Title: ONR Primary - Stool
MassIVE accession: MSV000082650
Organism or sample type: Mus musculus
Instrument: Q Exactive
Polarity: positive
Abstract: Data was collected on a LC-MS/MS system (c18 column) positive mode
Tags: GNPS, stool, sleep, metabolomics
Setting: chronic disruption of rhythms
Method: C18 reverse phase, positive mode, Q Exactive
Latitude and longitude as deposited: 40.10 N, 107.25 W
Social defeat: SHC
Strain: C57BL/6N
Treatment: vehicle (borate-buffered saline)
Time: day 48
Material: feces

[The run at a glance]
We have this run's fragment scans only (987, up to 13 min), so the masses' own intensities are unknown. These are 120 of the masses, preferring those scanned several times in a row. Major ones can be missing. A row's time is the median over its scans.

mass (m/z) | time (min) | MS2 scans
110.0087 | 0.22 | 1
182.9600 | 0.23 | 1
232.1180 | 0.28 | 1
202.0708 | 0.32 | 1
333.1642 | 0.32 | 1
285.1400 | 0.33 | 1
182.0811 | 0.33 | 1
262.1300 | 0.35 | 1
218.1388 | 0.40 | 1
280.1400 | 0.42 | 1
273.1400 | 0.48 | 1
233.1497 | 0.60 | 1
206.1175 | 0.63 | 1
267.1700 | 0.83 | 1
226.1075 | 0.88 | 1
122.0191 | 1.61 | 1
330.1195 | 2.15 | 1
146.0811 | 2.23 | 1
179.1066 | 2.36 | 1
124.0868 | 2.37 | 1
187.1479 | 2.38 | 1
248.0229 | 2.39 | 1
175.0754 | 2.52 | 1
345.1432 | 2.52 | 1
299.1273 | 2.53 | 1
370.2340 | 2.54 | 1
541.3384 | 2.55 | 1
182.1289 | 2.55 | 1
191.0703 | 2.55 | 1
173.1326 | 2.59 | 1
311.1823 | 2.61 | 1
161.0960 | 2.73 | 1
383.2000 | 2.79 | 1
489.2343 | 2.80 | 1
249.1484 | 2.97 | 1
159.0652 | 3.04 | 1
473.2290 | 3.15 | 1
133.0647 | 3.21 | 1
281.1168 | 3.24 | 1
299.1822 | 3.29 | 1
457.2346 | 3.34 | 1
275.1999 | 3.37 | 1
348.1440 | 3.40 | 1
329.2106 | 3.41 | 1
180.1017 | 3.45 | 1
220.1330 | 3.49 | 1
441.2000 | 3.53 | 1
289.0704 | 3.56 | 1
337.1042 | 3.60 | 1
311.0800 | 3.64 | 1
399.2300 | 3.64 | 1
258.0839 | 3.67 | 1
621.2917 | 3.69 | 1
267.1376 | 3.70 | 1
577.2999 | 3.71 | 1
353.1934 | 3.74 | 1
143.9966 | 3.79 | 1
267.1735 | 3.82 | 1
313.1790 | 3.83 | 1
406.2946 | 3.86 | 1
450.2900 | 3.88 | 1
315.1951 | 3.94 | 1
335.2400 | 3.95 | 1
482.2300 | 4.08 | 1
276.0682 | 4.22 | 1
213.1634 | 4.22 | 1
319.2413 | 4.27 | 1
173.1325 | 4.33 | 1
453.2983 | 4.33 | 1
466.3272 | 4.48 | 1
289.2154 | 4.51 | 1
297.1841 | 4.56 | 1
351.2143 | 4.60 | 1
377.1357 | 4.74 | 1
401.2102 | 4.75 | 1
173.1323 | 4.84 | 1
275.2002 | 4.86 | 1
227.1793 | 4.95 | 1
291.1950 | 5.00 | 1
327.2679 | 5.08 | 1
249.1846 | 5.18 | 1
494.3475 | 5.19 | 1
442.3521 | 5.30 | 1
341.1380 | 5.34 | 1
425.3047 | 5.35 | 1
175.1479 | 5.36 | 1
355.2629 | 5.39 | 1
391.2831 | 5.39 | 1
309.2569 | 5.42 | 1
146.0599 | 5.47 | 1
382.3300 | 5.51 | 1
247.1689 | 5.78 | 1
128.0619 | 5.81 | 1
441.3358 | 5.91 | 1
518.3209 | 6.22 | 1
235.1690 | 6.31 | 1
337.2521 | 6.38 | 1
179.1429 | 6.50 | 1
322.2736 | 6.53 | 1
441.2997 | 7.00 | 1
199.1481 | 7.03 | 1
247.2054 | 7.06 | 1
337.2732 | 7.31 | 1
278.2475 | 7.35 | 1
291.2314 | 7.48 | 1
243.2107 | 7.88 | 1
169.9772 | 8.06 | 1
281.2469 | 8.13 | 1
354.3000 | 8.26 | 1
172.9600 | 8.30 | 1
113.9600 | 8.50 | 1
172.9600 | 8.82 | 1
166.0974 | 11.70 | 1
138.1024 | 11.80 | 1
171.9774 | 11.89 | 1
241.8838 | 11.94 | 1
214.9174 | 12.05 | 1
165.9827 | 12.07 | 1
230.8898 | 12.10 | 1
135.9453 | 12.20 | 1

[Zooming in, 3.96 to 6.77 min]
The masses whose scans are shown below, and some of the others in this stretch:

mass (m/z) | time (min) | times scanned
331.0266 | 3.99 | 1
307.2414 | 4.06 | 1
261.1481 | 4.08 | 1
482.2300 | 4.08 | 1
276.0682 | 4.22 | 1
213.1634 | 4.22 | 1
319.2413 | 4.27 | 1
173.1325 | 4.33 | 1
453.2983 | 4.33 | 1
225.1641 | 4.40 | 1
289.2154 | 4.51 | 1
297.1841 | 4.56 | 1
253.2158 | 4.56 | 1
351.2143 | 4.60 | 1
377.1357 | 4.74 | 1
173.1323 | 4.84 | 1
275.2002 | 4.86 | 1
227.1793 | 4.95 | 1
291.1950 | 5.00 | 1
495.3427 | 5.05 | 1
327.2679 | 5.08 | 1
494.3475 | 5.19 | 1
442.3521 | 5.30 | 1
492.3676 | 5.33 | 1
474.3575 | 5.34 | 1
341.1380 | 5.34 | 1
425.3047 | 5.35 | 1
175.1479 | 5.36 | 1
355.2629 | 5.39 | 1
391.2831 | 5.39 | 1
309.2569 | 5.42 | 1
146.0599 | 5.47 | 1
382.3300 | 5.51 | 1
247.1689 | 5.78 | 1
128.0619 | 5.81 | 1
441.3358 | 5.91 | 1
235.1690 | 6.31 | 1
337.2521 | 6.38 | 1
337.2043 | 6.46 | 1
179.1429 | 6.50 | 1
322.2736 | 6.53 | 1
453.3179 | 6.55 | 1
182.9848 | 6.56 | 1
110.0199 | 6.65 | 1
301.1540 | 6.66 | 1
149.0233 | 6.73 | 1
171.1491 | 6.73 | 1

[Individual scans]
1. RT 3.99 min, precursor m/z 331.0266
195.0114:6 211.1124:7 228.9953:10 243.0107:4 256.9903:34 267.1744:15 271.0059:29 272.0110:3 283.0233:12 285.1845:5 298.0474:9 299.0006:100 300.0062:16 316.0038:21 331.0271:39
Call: Ion C16H11O6S+; neutral C16H10O6S, RDBE 12; structure open.
Peak formulas, by exact mass:
  195.0114 = C9H7O3S+ loss of C7H4O3
  243.0107 = C13H7O3S+ loss of C3H4O3
  316.0038 = C15H8O6S+•
  331.0271 = precursor

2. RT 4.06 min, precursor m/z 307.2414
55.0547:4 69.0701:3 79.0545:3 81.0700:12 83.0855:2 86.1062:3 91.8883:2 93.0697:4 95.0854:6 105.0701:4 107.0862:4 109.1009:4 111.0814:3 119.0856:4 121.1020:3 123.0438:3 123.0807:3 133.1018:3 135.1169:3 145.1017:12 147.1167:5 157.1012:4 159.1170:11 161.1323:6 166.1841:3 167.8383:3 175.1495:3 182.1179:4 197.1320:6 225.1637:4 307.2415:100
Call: Composition C23H31+; not identified further. May be an in-source fragment.
Peak formulas, by exact mass:
  55.0547 = C4H7+
  69.0701 = C5H9+
  79.0545 = C6H7+
  81.0700 = C6H9+
  83.0855 = C6H11+
  93.0697 = C7H9+
  95.0854 = C7H11+
  105.0701 = C8H9+
  107.0862 = C8H11+
  109.1009 = C8H13+ loss of C15H18
  119.0856 = C9H11+ loss of C14H20
  121.1020 = C9H13+ loss of C14H18
  133.1018 = C10H13+ loss of C13H18
  135.1169 = C10H15+ loss of C13H16
  145.1017 = C11H13+ loss of C12H18
  147.1167 = C11H15+ loss of C12H16
  157.1012 = C12H13+ loss of C11H18
  159.1170 = C12H15+ loss of C11H16
  161.1323 = C12H17+ loss of C11H14
  197.1320 = C15H17+ loss of C8H14
  225.1637 = C17H21+ loss of C6H10
  307.2415 = precursor

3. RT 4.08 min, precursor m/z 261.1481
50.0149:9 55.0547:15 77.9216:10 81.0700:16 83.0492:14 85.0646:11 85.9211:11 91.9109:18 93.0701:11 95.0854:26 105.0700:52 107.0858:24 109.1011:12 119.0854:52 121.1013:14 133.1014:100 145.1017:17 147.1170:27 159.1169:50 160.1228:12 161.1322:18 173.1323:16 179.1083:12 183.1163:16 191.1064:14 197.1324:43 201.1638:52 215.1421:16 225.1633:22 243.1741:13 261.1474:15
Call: Composition C16H21O3+; not identified further.
Peak formulas, by exact mass:
  55.0547 = C4H7+
  81.0700 = C6H9+ loss of C10H12O3
  83.0492 = C5H7O+ loss of C11H14O2
  85.0646 = C5H9O+ loss of C11H12O2
  93.0701 = C7H9+ loss of C9H12O3
  95.0854 = C7H11+ loss of C9H10O3
  105.0700 = C8H9+ loss of C8H12O3
  107.0858 = C8H11+ loss of C8H10O3
  109.1011 = C8H13+ loss of C8H8O3
  119.0854 = C9H11+ loss of C7H10O3
  121.1013 = C9H13+ loss of C7H8O3
  133.1014 = C10H13+ loss of C6H8O3
  145.1017 = C11H13+ loss of C5H8O3
  147.1170 = C11H15+ loss of C5H6O3
  159.1169 = C12H15+ loss of C4H6O3
  161.1322 = C12H17+ loss of C4H4O3
  173.1323 = C13H17+ loss of C3H4O3
  183.1163 = C14H15+ loss of C2H6O3
  191.1064 = C12H15O2+ loss of C4H6O
  197.1324 = C15H17+ loss of CH2O2 + H2O
  261.1474 = precursor

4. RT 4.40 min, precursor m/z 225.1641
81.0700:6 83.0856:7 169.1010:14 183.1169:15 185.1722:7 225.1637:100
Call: Best ion formula, uncertain: C17H21+.
Peak formulas, by exact mass:
  81.0700 = C6H9+ loss of C11H12
  83.0856 = C6H11+ loss of C11H10
  169.1010 = C13H13+ loss of C4H8
  183.1169 = C14H15+ loss of C3H6
  225.1637 = precursor

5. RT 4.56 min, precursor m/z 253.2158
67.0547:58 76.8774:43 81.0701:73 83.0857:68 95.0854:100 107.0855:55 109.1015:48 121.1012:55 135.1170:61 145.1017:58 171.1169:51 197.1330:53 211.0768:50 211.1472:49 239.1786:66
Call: Composition C16H29O2+; not identified further.
Peak formulas, by exact mass:
  67.0547 = C5H7+ loss of C11H22O2
  81.0701 = C6H9+ loss of C10H20O2
  83.0857 = C6H11+ loss of C10H18O2
  95.0854 = C7H11+ loss of C9H18O2
  107.0855 = C8H11+ loss of C8H18O2
  109.1015 = C8H13+ loss of C8H16O2
  121.1012 = C9H13+ loss of C7H16O2
  135.1170 = C10H15+ loss of C6H14O2

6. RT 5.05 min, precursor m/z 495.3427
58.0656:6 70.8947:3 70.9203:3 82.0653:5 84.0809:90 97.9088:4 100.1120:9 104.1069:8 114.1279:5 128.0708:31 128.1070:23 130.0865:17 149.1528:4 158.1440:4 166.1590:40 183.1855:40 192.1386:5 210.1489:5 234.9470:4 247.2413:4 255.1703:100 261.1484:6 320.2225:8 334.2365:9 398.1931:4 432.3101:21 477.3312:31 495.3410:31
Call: Composition C27H47N2O6+; not identified further. Class: Carboxylic acids and derivatives.
Peak formulas, by exact mass:
  58.0656 = C3H8N+
  82.0653 = C5H8N+
  84.0809 = C5H10N+
  100.1120 = C6H14N+
  104.1069 = C5H14NO+
  114.1279 = C7H16N+
  128.0708 = C6H10NO2+
  128.1070 = C7H14NO+
  130.0865 = C6H12NO2+
  166.1590 = C11H20N+
  183.1855 = C11H23N2+
  192.1386 = C12H18NO+
  210.1489 = C12H20NO2+
  255.1703 = C13H23N2O3+
  261.1484 = C16H21O3+
  320.2225 = C19H30NO3+ loss of C8H17NO3
  334.2365 = C20H32NO3+ loss of C7H15NO3
  432.3101 = C26H42NO4+ loss of CH5NO2
  477.3312 = C27H45N2O5+ loss of H2O
  495.3410 = precursor

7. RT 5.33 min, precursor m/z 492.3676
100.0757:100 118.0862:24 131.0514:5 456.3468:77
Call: [M+H]+ of C29H49NO5; a weak lead is Val-UDCA, CC(C)C(NC(=O)CCC(C)C1CCC2C3C(O)CC4CC(O)CCC4(C)C3CCC12C)C(=O)O or something close to it. Class: Steroids and steroid derivatives.
Peak formulas, by exact mass:
  100.0757 = C5H10NO+
  118.0862 = C5H12NO2+
  456.3468 = C29H46NO3+ loss of 2 H2O

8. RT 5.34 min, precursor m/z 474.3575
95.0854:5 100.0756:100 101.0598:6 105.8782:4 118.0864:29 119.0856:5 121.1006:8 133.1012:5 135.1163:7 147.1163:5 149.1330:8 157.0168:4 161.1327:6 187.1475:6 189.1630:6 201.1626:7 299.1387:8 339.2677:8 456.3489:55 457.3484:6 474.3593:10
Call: Appears at about the same time as scan 7, and together they fit one molecule, C29H49NO5, as [M+H]+ there and [M+H-H2O]+ here. So this ion is probably C29H48NO4+.
Peak formulas, by exact mass:
  95.0854 = C7H11+
  100.0756 = C5H10NO+
  101.0598 = C5H9O2+
  118.0864 = C5H12NO2+
  119.0856 = C9H11+
  121.1006 = C9H13+
  133.1012 = C10H13+
  135.1163 = C10H15+
  147.1163 = C11H15+
  149.1330 = C11H17+
  161.1327 = C12H17+
  187.1475 = C14H19+
  189.1630 = C14H21+
  339.2677 = C24H35O+ loss of C5H13NO3
  456.3489 = C29H46NO3+ loss of H2O
  474.3593 = precursor

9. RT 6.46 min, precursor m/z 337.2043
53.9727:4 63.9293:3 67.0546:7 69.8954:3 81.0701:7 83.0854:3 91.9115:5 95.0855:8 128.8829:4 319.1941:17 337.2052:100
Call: Mass differences fit H2O to 319.1941. Low-mass fragments fit 95.0855 C7H11+, 83.0854 C6H11+, 81.0701 C6H9+, 67.0546 C5H7+. Formula candidates: C19H30ClN2O+, score 0.14.

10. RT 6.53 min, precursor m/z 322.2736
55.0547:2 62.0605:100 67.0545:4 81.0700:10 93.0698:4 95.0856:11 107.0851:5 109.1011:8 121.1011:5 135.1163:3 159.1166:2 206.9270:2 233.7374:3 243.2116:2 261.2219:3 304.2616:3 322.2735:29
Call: Tentatively the lipid NAE 18:3 (C20H35NO2, [M+H]+).
Peak formulas, by exact mass:
  62.0605 = C2H8NO+
  81.0700 = C6H9+
  95.0856 = C7H11+
  107.0851 = C8H11+
  109.1011 = C8H13+
  121.1011 = C9H13+
  322.2735 = precursor

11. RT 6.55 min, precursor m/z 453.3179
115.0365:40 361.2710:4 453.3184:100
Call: C24H46NaO6+; most likely C24H46O6 as [M+Na]+. No structure assigned.
Peak formulas, by exact mass:
  115.0365 = C3H8NaO3+
  361.2710 = C21H38NaO3+ loss of C3H8O3
  453.3184 = precursor

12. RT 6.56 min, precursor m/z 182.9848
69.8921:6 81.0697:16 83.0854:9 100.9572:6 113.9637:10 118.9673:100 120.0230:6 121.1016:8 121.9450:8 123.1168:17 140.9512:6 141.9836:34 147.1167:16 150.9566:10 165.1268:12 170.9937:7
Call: Reads as inorganic or metal-containing ion.

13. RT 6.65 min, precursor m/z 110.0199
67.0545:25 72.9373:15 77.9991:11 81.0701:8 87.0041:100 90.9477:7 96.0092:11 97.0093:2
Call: No confident match or formula.

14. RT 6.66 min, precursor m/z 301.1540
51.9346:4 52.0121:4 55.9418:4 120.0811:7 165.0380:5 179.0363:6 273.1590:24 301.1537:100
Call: Best ion formula, uncertain: C17H21N2O3+.
Peak formulas, by exact mass:
  120.0811 = C8H10N+ loss of C9H11NO3
  273.1590 = C16H21N2O2+ loss of CO
  301.1537 = precursor
Ranked candidates for C17H20N2O3 [M+H]+:
  C=CCC12CC(O)CN1C(=O)C(Cc1ccccc1)NC2=O 0.08
  O=CC1CCN(c2ccc(C3CCC(=O)NC3=O)cc2)CC1 0.05
  not listed 0.87

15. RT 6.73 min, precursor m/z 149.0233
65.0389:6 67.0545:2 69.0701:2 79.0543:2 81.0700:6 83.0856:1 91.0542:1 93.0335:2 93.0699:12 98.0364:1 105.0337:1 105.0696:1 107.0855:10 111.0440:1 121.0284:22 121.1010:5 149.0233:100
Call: Composition C8H5O3+; not identified further.

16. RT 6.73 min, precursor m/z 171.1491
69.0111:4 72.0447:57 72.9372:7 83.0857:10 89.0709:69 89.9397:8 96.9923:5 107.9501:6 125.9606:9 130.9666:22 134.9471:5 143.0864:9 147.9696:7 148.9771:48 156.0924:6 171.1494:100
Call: [M+H]+ of C9H18N2O; a weak lead is 3-Cyclohexyl-1,1-dimethylurea, CN(C)C(=O)NC1CCCCC1 or something close to it.
Peak formulas, by exact mass:
  72.0447 = C3H6NO+ loss of C6H13N
  83.0857 = C6H11+ loss of C3H8N2O
  89.0709 = C3H9N2O+ loss of C6H10
  171.1494 = precursor
Ranked candidates for C9H18N2O [M+H]+:
  3-Cyclohexyl-1,1-dimethylurea, CN(C)C(=O)NC1CCCCC1 0.46
  not listed 0.54

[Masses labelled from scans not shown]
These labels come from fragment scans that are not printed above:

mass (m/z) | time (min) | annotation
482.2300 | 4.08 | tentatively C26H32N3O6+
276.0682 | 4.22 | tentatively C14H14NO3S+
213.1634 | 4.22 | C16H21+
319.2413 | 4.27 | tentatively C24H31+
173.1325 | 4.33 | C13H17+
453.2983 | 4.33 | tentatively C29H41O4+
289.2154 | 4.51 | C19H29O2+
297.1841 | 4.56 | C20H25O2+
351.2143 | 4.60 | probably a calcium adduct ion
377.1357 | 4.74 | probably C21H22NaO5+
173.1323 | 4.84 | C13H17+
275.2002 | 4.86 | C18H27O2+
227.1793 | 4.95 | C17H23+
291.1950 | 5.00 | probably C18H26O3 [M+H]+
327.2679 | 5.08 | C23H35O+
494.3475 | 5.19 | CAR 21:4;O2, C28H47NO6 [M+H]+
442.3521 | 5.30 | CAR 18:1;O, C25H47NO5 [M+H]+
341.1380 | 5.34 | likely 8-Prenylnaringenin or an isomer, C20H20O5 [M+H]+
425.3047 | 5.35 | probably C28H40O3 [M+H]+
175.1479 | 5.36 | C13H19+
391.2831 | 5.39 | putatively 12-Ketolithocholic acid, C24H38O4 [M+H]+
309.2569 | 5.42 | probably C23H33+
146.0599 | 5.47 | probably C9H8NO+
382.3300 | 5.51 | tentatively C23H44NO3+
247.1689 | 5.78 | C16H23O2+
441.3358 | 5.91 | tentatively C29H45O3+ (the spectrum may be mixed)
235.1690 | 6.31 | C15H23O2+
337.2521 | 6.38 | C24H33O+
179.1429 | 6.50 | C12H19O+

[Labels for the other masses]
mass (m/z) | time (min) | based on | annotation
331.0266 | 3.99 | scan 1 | C16H11O6S+
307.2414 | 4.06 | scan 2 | probably C23H31+
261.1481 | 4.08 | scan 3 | C16H21O3+
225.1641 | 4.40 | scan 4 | tentatively C17H21+
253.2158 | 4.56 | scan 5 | C16H29O2+
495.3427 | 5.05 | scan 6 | C27H47N2O6+
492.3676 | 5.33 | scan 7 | tentatively Val-UDCA or an isomer, C29H49NO5 [M+H]+
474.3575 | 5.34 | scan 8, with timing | probably [M+H-H2O]+ of the molecule that gives 492.3676 (tentatively Val-UDCA or an isomer)
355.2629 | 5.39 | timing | probably [M+H-2H2O]+ of the molecule that gives 391.2831 (putatively 12-Ketolithocholic acid)
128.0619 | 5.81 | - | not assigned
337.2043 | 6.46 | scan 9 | not assigned
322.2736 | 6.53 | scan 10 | tentatively NAE 18:3, C20H35NO2 [M+H]+
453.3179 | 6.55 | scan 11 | probably C24H46O6 [M+Na]+
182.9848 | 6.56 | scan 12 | probably an inorganic or metal-containing ion
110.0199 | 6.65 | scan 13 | not assigned
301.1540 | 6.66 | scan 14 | tentatively C17H21N2O3+
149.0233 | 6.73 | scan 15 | probably C8H5O3+
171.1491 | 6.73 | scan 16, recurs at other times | tentatively 3-Cyclohexyl-1,1-dimethylurea or an isomer, C9H18N2O [M+H]+ (perhaps background, or a peak's tail)

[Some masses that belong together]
- At 5.33 min, 2 masses probably come from one molecule, tentatively Val-UDCA or an isomer (C29H49NO5): 492.3676 [M+H]+ and 474.3575 [M+H-H2O]+.
- At 5.39 min, 2 masses probably come from one molecule, putatively 12-Ketolithocholic acid (C24H38O4): 391.2831 [M+H]+ and 355.2629 [M+H-2H2O]+.